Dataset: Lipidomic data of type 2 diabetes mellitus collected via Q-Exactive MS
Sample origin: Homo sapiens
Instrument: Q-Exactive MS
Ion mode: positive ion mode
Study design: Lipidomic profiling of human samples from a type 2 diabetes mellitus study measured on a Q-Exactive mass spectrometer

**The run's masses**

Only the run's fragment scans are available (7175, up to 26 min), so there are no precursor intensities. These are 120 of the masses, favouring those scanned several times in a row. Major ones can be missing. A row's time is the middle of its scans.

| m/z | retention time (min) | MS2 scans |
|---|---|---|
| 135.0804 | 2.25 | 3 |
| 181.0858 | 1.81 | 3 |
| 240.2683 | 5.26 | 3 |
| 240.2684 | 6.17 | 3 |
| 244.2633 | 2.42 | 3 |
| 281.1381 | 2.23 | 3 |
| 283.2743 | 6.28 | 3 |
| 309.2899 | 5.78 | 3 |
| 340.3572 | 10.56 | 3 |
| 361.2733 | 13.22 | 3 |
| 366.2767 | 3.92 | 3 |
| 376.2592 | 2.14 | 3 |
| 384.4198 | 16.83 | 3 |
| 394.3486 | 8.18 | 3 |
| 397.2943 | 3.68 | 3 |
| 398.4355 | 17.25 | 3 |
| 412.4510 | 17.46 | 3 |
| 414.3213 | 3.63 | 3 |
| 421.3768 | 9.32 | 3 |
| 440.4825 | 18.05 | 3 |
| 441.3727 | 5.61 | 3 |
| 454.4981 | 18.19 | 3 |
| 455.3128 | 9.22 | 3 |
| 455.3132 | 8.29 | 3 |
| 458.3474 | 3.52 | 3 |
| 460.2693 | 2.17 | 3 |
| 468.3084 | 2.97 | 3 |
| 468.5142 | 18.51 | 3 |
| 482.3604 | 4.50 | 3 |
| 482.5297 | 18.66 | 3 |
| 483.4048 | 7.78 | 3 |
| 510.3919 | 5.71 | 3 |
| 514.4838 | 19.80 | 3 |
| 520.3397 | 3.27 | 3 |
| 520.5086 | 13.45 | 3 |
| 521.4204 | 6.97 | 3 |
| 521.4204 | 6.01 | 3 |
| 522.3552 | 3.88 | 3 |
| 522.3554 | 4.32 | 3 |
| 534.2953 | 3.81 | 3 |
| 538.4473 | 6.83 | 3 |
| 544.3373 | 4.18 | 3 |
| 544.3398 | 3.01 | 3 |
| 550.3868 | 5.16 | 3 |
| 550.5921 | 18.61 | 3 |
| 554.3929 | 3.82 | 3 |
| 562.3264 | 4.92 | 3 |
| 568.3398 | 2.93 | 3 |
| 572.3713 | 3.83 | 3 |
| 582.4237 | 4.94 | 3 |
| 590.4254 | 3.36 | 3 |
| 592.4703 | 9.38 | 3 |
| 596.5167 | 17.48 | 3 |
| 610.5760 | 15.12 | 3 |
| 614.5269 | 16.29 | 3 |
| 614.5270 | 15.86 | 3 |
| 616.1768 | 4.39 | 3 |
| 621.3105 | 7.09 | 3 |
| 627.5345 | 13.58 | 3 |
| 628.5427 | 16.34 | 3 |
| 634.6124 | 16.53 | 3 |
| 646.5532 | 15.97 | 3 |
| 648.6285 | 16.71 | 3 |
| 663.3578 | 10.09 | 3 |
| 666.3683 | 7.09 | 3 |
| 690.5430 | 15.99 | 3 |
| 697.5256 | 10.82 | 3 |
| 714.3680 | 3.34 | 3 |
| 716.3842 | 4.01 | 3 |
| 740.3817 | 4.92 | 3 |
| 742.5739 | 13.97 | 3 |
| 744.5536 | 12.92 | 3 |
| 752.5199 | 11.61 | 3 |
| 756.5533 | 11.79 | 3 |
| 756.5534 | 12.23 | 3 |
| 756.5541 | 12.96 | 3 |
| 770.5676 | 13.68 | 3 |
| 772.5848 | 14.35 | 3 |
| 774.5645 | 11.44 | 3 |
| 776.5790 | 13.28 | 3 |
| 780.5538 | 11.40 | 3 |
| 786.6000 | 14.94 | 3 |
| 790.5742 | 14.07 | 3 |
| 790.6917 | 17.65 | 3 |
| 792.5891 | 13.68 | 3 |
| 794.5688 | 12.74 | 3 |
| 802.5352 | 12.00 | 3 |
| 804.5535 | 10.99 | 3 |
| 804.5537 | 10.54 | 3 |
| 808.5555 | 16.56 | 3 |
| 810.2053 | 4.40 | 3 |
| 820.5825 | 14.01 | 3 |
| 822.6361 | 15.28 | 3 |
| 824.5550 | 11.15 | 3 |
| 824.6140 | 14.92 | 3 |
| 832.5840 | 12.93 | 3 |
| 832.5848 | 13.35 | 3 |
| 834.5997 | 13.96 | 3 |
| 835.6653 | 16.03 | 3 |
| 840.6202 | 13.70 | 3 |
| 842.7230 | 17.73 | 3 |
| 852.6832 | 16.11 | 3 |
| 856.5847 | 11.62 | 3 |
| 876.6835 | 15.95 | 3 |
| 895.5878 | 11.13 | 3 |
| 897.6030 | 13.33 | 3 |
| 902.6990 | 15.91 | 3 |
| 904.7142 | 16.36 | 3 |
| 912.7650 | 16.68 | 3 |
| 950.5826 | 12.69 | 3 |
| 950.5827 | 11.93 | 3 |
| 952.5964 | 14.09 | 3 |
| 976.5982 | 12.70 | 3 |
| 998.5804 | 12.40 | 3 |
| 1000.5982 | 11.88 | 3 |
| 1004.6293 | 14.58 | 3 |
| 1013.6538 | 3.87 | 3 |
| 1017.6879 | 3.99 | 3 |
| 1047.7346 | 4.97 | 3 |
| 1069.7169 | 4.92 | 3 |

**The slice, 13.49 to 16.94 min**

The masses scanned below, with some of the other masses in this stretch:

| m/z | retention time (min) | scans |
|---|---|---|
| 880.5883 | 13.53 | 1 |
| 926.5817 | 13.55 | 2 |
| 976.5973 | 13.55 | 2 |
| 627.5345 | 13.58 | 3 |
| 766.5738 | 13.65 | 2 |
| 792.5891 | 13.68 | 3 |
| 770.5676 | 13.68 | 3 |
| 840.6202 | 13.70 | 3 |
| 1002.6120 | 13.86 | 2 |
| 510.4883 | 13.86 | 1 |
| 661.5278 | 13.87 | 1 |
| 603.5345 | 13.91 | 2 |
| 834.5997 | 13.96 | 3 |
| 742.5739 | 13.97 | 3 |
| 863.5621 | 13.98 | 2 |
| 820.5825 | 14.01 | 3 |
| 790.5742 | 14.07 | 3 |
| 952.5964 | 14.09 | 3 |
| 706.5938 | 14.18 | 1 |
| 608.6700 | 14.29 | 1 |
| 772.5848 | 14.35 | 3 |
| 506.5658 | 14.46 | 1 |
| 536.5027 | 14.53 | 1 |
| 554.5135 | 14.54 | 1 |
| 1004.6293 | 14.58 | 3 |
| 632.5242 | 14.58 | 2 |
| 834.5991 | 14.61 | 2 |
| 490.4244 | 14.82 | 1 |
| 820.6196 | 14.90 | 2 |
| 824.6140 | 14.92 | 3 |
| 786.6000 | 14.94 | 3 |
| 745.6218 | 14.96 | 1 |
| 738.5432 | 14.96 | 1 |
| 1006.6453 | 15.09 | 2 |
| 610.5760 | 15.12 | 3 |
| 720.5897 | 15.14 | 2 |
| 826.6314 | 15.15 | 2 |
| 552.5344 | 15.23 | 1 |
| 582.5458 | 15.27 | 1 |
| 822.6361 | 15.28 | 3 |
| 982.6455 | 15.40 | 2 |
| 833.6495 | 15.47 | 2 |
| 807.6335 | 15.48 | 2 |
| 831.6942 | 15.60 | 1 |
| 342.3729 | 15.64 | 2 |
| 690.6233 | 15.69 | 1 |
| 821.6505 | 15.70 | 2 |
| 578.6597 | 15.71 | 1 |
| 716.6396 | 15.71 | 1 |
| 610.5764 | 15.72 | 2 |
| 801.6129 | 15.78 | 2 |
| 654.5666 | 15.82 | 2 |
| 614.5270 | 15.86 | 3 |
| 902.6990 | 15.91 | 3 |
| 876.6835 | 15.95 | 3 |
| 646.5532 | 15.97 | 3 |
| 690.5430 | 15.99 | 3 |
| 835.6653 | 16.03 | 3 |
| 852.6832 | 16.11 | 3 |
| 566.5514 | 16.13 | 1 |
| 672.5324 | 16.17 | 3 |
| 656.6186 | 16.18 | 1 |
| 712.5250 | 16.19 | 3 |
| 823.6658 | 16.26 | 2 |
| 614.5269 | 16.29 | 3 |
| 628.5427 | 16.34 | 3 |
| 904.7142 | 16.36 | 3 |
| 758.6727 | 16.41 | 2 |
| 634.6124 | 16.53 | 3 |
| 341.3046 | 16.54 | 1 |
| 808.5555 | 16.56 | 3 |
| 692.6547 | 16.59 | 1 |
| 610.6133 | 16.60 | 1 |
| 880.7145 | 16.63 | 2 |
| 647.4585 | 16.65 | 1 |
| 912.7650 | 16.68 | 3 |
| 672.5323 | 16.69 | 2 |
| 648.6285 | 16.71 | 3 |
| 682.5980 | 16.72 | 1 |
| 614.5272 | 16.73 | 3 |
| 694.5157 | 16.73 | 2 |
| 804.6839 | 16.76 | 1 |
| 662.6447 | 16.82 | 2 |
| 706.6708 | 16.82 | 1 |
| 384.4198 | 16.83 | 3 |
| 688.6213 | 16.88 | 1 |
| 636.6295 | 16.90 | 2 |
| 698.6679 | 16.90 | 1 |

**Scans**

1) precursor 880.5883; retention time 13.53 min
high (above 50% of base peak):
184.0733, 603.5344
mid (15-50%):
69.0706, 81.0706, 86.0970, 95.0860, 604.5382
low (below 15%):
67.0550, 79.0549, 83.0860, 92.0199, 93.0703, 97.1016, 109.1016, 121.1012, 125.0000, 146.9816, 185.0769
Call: Composition C45H87NO13P+; not identified further. Class: Glycerophospholipids.
Peak formulas, by exact mass:
67.0550 = C5H7+
69.0706 = C5H9+
79.0549 = C6H7+
81.0706 = C6H9+
83.0860 = C6H11+
93.0703 = C7H9+
95.0860 = C7H11+
97.1016 = C7H13+
109.1016 = C8H13+
121.1012 = C9H13+
184.0733 = C5H15NO4P+

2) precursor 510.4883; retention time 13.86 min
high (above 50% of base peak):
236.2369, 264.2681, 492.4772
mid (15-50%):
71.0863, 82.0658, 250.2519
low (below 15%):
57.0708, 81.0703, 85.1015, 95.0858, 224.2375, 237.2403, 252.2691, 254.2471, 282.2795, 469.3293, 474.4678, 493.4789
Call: Cer 32:1;O2, C32H63NO3, [M+H]+; ceramide by its class-specific fragments.
Peak formulas, by exact mass:
57.0708 = C4H9+
71.0863 = C5H11+
81.0703 = C6H9+
82.0658 = C5H8N+
85.1015 = C6H13+
95.0858 = C7H11+
224.2375 = C15H30N+
252.2691 = C17H34N+
282.2795 = C18H36NO+
474.4678 = C32H60NO+

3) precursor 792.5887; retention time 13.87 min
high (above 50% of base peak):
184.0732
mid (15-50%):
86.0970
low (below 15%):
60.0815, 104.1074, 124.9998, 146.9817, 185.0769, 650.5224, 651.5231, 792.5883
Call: Lipid PC O-38:6 (C46H82NO7P, [M+H]+); chains and positions are not fixed.
Peak formulas, by exact mass:
86.0970 = C5H12N+
124.9998 = C2H6O4P+
184.0732 = C5H15NO4P+
792.5883 = C46H83NO7P+ precursor

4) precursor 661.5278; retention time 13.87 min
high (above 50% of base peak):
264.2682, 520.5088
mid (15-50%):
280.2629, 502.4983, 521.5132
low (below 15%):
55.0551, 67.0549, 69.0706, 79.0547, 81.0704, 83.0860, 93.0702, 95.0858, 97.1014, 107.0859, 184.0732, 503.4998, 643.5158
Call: Composition C36H74N2O6P+; not identified further. Class: Organic phosphoric acids and derivatives.
Peak formulas, by exact mass:
55.0551 = C4H7+
67.0549 = C5H7+
69.0706 = C5H9+
79.0547 = C6H7+
81.0704 = C6H9+
83.0860 = C6H11+
93.0702 = C7H9+
95.0858 = C7H11+
97.1014 = C7H13+
107.0859 = C8H11+
184.0732 = C5H15NO4P+
502.4983 = C34H64NO+
520.5088 = C34H66NO2+

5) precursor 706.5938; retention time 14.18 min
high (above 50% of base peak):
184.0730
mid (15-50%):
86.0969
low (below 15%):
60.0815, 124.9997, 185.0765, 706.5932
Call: Likely the lipid SM 34:0;O2 (C39H81N2O6P, [M+H]+). The selected precursor is its M+1 isotope peak.

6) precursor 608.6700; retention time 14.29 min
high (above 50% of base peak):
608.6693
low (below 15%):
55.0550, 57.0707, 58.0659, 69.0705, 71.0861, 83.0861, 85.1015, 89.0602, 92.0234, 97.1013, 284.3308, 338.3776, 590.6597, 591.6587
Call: Composition C41H86NO+; not identified further.
Peak formulas, by exact mass:
55.0550 = C4H7+
57.0707 = C4H9+
58.0659 = C3H8N+
69.0705 = C5H9+
71.0861 = C5H11+
83.0861 = C6H11+
85.1015 = C6H13+
97.1013 = C7H13+
590.6597 = C41H84N+
608.6693 = C41H86NO+ precursor

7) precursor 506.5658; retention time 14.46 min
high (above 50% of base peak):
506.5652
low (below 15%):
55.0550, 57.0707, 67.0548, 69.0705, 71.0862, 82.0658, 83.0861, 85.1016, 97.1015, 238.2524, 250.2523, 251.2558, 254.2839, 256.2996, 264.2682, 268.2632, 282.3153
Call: Best ion formula, uncertain: C35H72N+.

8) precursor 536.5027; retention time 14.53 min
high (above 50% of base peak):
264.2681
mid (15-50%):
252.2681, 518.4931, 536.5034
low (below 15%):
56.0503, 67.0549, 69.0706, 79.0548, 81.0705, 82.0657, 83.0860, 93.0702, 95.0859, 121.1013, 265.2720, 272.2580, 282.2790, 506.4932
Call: The fragments point to ceramide: Cer 18:1;O2/16:1, C34H65NO3, [M+H]+.
Peak formulas, by exact mass:
56.0503 = C3H6N+
82.0657 = C5H8N+
282.2790 = C18H36NO+
506.4932 = C33H64NO2+
518.4931 = C34H64NO2+
536.5034 = C34H66NO3+ precursor

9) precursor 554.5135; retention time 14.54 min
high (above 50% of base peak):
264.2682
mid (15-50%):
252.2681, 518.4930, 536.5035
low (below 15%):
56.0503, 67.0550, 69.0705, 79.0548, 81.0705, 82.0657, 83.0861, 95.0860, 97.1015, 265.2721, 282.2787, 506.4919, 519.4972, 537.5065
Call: Composition C34H68NO4+; not identified further.

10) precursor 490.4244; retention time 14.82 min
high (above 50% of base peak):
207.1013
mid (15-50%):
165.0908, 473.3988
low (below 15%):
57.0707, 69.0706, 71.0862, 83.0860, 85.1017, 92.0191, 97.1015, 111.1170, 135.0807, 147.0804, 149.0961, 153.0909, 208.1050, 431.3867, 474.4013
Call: [M+NH4]+ of alpha-TOCHOPHERYL ACETATE (C31H52O3); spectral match. CC(=O)Oc1c(C)c(C)c2c(c1C)CCC(C)(CCCC(C)CCCC(C)CCCC(C)C)O2 Branching and double-bond position are not determined by this spectrum. Class: Lipids and lipid-like molecules / Prenol lipids.
Peak formulas, by exact mass:
57.0707 = C4H9+
69.0706 = C5H9+
71.0862 = C5H11+
83.0860 = C6H11+
85.1017 = C6H13+
97.1015 = C7H13+
111.1170 = C8H15+
135.0807 = C9H11O+
147.0804 = C10H11O+
149.0961 = C10H13O+
153.0909 = C9H13O2+
165.0908 = C10H13O2+
207.1013 = C12H15O3+

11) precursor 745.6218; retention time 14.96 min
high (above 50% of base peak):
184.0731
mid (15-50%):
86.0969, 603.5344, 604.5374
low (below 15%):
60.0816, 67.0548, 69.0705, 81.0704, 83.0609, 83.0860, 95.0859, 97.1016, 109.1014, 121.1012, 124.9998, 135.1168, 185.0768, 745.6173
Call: sphingomyelin; SM 37:1;O2; C42H85N2O6P; [M+H]+.
Peak formulas, by exact mass:
67.0548 = C5H7+
69.0705 = C5H9+
81.0704 = C6H9+
83.0860 = C6H11+
86.0969 = C5H12N+
95.0859 = C7H11+
124.9998 = C2H6O4P+
184.0731 = C5H15NO4P+
745.6173 = C42H86N2O6P+ precursor

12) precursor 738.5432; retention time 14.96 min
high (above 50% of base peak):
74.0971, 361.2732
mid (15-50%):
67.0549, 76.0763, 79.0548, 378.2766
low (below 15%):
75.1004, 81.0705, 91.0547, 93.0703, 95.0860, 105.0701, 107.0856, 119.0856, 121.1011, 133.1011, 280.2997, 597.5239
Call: Composition C42H77NO7P+; not identified further. Class: Glycerophospholipids.
Peak formulas, by exact mass:
67.0549 = C5H7+
74.0971 = C4H12N+
76.0763 = C3H10NO+
79.0548 = C6H7+
81.0705 = C6H9+
91.0547 = C7H7+
93.0703 = C7H9+
95.0860 = C7H11+
105.0701 = C8H9+
107.0856 = C8H11+
119.0856 = C9H11+
121.1011 = C9H13+
133.1011 = C10H13+
378.2766 = C23H38O4+•
597.5239 = C40H69O3+

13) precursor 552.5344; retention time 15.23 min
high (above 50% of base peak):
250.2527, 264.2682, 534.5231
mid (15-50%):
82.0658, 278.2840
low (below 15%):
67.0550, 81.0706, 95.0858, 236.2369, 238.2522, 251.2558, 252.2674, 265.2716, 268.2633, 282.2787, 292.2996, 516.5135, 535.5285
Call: Fragments are those of a ceramide. Mass fits Cer 35:1;O2, C35H69NO3, as [M+H]+.
Peak formulas, by exact mass:
67.0550 = C5H7+
81.0706 = C6H9+
82.0658 = C5H8N+
95.0858 = C7H11+
250.2527 = C17H32N+
268.2633 = C17H34NO+

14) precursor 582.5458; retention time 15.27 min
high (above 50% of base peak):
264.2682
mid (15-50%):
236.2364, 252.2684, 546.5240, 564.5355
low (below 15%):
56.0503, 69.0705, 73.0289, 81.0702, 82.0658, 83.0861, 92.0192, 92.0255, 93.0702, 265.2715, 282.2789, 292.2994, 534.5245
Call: Composition C36H72NO4+; not identified further.

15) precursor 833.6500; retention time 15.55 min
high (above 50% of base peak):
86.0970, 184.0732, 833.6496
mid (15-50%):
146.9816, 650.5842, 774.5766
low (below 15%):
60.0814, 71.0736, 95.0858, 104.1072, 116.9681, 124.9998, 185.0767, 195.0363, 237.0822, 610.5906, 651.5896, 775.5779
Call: Composition C47H91N2NaO6P+; not identified further. Class: Sphingolipids.
Peak formulas, by exact mass:
86.0970 = C5H12N+
146.9816 = C2H5NaO4P+
833.6496 = C47H91N2NaO6P+ precursor

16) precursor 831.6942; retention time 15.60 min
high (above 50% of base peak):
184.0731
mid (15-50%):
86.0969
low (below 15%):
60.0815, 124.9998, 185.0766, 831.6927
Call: Composition C47H96N2O7P+; not identified further. This ion alone may not settle the call.
Peak formulas, by exact mass:
86.0969 = C5H12N+
124.9998 = C2H6O4P+
184.0731 = C5H15NO4P+
831.6927 = C47H96N2O7P+ precursor

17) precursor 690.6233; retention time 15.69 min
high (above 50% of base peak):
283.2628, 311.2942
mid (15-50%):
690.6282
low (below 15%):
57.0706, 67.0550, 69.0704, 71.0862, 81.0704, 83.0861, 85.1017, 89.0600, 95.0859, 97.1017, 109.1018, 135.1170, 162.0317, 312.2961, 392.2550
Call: By mass alone: 97.1017 C7H13+, 95.0859 C7H11+, 81.0704 C6H9+, 71.0862 C5H11+. No confident formula. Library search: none.

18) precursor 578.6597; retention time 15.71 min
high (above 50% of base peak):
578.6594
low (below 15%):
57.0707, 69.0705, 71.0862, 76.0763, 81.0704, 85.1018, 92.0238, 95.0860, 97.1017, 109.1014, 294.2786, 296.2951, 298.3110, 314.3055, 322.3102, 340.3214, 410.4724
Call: By mass alone: 109.1014 C8H13+, 97.1017 C7H13+, 95.0860 C7H11+, 85.1018 C6H13+, 81.0704 C6H9+, 76.0763 C3H10NO+, 71.0862 C5H11+, 69.0705 C5H9+. No confident formula. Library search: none.

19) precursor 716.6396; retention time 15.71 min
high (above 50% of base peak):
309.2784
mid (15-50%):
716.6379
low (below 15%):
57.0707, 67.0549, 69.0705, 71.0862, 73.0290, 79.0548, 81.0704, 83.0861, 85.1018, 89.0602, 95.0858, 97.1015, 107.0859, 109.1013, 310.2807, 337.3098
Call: Best ion formula, uncertain: C42H86NO7+.

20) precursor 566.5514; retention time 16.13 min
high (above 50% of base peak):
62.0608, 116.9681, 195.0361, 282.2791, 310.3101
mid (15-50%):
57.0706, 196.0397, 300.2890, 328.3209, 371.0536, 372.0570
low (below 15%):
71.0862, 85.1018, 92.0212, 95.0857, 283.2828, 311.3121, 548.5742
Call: Best ion formula, uncertain: C36H72NO3+.

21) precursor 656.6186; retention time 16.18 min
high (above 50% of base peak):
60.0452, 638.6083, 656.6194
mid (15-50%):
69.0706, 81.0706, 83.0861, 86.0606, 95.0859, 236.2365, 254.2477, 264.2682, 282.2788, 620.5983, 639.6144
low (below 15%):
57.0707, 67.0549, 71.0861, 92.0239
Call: A weak lead: Cer 40:0;O4, C40H81NO5, [M+H]+.
Peak formulas, by exact mass:
57.0707 = C4H9+
60.0452 = C2H6NO+
67.0549 = C5H7+
69.0706 = C5H9+
71.0861 = C5H11+
81.0706 = C6H9+
83.0861 = C6H11+
86.0606 = C4H8NO+
95.0859 = C7H11+
254.2477 = C16H32NO+
620.5983 = C40H78NO3+
638.6083 = C40H80NO4+
656.6194 = C40H82NO5+ precursor

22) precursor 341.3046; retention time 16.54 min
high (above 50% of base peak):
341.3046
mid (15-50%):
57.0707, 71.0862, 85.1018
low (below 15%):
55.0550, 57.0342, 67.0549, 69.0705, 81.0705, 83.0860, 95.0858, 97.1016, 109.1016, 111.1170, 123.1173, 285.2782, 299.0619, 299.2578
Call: Lipid MG 18:0 (C21H42O4, [M+H-H2O]+); chains and positions are not fixed.
Peak formulas, by exact mass:
55.0550 = C4H7+
57.0342 = C3H5O+
57.0707 = C4H9+
67.0549 = C5H7+
69.0705 = C5H9+
71.0862 = C5H11+
81.0705 = C6H9+
83.0860 = C6H11+
85.1018 = C6H13+
95.0858 = C7H11+
97.1016 = C7H13+
109.1016 = C8H13+
111.1170 = C8H15+
123.1173 = C9H15+
341.3046 = C21H41O3+ precursor

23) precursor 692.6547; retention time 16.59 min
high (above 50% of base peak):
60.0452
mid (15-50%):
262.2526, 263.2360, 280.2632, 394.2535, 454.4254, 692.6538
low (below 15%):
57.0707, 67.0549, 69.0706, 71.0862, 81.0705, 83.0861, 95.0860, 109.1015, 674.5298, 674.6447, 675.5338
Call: Likely the lipid Cer 44:1;O4 (C44H87NO5, [M+H-H2O]+).
Peak formulas, by exact mass:
57.0707 = C4H9+
60.0452 = C2H6NO+
67.0549 = C5H7+
69.0706 = C5H9+
71.0862 = C5H11+
81.0705 = C6H9+
83.0861 = C6H11+
95.0860 = C7H11+
109.1015 = C8H13+
454.4254 = C28H56NO3+
674.6447 = C44H84NO3+
692.6538 = C44H86NO4+ precursor

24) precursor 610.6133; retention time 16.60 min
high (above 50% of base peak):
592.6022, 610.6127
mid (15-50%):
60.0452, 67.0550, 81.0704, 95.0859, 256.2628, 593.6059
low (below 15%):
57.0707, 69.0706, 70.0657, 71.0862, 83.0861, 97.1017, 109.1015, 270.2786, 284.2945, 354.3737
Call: Composition C39H80NO3+; not identified further. Class: Sphingolipids.
Peak formulas, by exact mass:
57.0707 = C4H9+
60.0452 = C2H6NO+
67.0550 = C5H7+
69.0706 = C5H9+
70.0657 = C4H8N+
71.0862 = C5H11+
81.0704 = C6H9+
83.0861 = C6H11+
95.0859 = C7H11+
97.1017 = C7H13+
109.1015 = C8H13+
354.3737 = C23H48NO+
610.6127 = C39H80NO3+ precursor

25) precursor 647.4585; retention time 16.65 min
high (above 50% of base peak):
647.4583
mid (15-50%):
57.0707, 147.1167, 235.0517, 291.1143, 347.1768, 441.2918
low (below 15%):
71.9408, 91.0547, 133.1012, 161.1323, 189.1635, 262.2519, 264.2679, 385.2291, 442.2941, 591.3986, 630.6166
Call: Ion C42H64O3P+, likely [M+H]+ of C42H63O3P; structure open. Class: Benzene and substituted derivatives.
Peak formulas, by exact mass:
57.0707 = C4H9+
91.0547 = C7H7+
133.1012 = C10H13+
147.1167 = C11H15+
161.1323 = C12H17+
189.1635 = C14H21+
235.0517 = C12H12O3P+
591.3986 = C38H56O3P+
647.4583 = C42H64O3P+ precursor

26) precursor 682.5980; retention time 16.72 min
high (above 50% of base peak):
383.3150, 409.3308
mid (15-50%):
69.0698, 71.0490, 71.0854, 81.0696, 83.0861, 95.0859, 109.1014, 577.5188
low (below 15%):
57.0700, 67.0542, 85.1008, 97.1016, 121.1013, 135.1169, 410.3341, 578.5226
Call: triacylglycerol; TG 38:1; C41H76O6; [M+NH4]+.
Peak formulas, by exact mass:
57.0700 = C4H9+
67.0542 = C5H7+
69.0698 = C5H9+
71.0490 = C4H7O+
71.0854 = C5H11+
81.0696 = C6H9+
83.0861 = C6H11+
85.1008 = C6H13+
95.0859 = C7H11+
97.1016 = C7H13+
109.1014 = C8H13+
121.1013 = C9H13+
135.1169 = C10H15+
577.5188 = C37H69O4+

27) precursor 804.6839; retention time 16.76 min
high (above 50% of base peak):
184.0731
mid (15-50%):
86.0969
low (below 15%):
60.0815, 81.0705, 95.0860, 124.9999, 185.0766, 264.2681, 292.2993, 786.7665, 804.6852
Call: ether phosphatidylcholine; PC O-38:0; C46H94NO7P; [M+H]+.
Peak formulas, by exact mass:
86.0969 = C5H12N+
124.9999 = C2H6O4P+
184.0731 = C5H15NO4P+
804.6852 = C46H95NO7P+ precursor

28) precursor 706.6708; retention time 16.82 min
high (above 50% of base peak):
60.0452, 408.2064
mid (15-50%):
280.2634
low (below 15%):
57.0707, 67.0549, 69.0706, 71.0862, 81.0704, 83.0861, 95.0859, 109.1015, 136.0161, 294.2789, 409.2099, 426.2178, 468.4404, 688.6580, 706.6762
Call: By mass alone: 109.1015 C8H13+, 95.0859 C7H11+, 83.0861 C6H11+, 81.0704 C6H9+, 71.0862 C5H11+, 67.0549 C5H7+. No confident formula. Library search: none.

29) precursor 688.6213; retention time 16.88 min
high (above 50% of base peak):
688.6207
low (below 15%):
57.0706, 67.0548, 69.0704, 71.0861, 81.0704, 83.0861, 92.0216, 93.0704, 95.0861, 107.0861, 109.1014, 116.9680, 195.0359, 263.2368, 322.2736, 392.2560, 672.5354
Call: Composition C42H83NNaO4+; not identified further. This ion alone may not settle the call.

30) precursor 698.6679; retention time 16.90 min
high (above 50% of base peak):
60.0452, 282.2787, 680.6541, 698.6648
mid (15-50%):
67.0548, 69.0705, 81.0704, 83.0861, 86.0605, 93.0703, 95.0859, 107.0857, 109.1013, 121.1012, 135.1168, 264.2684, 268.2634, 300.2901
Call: Ion C43H88NO5+, likely [M+H]+ of C43H87NO5; structure open. Class: Sphingolipids.
Peak formulas, by exact mass:
60.0452 = C2H6NO+
67.0548 = C5H7+
69.0705 = C5H9+
81.0704 = C6H9+
83.0861 = C6H11+
86.0605 = C4H8NO+
93.0703 = C7H9+
95.0859 = C7H11+
107.0857 = C8H11+
109.1013 = C8H13+
121.1012 = C9H13+
135.1168 = C10H15+
264.2684 = C18H34N+
268.2634 = C17H34NO+
300.2901 = C18H38NO2+
698.6648 = C43H88NO5+ precursor

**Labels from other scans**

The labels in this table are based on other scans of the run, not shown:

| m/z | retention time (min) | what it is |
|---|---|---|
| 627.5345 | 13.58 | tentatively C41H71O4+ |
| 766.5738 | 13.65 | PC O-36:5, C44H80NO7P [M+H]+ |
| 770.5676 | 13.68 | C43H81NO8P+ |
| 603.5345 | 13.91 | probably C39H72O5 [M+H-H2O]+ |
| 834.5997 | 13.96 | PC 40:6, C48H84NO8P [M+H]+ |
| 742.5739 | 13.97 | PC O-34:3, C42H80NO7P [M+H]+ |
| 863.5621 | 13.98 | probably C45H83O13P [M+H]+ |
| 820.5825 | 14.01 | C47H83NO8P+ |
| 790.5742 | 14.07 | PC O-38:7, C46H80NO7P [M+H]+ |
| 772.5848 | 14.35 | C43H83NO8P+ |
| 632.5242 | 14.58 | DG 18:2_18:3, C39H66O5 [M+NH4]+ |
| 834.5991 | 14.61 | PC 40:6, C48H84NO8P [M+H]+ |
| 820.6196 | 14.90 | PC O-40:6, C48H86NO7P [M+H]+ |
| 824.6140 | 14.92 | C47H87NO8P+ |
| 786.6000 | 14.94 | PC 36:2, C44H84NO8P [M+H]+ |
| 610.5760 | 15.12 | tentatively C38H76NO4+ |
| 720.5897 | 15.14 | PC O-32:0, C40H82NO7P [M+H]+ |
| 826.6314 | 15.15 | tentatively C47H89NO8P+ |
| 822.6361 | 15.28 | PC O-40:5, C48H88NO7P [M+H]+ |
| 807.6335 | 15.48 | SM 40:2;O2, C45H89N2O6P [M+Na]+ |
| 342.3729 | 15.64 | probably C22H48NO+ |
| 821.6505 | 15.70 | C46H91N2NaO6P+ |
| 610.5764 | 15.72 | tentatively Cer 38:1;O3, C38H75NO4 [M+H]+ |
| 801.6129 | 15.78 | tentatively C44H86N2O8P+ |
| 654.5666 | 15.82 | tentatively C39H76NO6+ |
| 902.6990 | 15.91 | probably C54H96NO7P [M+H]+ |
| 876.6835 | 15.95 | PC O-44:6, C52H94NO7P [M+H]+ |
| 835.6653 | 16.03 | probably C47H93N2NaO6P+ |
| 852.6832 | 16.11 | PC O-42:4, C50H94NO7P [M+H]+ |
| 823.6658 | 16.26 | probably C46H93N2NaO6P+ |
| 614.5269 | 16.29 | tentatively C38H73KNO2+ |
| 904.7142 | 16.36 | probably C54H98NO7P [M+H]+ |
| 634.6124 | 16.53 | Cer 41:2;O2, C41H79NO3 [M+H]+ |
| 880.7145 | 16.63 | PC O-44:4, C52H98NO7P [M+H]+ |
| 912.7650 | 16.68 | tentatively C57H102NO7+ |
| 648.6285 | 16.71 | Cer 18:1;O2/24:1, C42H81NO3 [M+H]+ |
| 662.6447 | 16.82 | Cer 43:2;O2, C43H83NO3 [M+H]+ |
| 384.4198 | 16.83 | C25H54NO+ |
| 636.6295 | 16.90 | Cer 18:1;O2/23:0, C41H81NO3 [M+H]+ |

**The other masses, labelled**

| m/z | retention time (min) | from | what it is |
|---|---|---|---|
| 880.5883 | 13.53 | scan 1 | C45H87NO13P+ |
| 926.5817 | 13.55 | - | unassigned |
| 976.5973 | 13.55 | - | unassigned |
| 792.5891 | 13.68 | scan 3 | PC O-38:6, C46H82NO7P [M+H]+ |
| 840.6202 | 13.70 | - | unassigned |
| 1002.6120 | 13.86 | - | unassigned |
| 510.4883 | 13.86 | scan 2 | Cer 32:1;O2, C32H63NO3 [M+H]+ |
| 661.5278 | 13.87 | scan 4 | C36H74N2O6P+ |
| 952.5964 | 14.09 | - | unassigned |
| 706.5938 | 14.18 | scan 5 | perhaps an isotope peak of C39H82N2O6P+ |
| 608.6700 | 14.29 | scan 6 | C41H86NO+ |
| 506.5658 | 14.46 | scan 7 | tentatively C35H72N+ |
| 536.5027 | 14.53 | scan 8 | Cer 18:1;O2/16:1, C34H65NO3 [M+H]+ |
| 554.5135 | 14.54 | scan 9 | probably C34H68NO4+ |
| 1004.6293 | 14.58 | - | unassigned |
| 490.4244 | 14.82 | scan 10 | putatively alpha-TOCHOPHERYL ACETATE or an isomer, C31H52O3 [M+NH4]+ |
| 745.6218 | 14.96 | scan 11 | SM 37:1;O2, C42H85N2O6P [M+H]+ |
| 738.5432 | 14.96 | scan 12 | C42H77NO7P+ |
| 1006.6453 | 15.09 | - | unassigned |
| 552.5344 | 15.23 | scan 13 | Cer 35:1;O2, C35H69NO3 [M+H]+ |
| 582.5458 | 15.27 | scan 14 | probably C36H72NO4+ |
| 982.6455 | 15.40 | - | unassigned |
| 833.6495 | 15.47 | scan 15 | C47H91N2NaO6P+ |
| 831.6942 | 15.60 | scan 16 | probably C47H96N2O7P+ |
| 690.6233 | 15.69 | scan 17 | unassigned |
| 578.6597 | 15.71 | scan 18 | unassigned |
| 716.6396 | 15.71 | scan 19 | tentatively C42H86NO7+ |
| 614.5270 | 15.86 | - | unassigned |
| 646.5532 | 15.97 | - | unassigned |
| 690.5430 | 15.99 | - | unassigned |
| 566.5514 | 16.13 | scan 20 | tentatively C36H72NO3+ |
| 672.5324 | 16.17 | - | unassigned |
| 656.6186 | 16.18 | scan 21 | tentatively Cer 40:0;O4, C40H81NO5 [M+H]+ |
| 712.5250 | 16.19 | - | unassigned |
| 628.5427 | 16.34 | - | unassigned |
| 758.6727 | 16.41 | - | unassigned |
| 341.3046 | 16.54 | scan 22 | MG 18:0, C21H42O4 [M+H-H2O]+ |
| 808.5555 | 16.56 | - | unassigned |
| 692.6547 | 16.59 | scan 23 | likely Cer 44:1;O4, C44H87NO5 [M+H-H2O]+ |
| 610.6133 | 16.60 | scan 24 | C39H80NO3+ |
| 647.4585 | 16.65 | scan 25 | probably C42H63O3P [M+H]+ |
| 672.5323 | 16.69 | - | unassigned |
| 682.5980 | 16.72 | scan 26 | TG 38:1, C41H76O6 [M+NH4]+ |
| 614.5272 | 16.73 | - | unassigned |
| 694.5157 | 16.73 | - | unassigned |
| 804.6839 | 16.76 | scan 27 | PC O-38:0, C46H94NO7P [M+H]+ |
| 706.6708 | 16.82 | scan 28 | unassigned |
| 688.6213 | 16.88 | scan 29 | probably C42H83NNaO4+ |
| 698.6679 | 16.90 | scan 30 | probably C43H87NO5 [M+H]+ |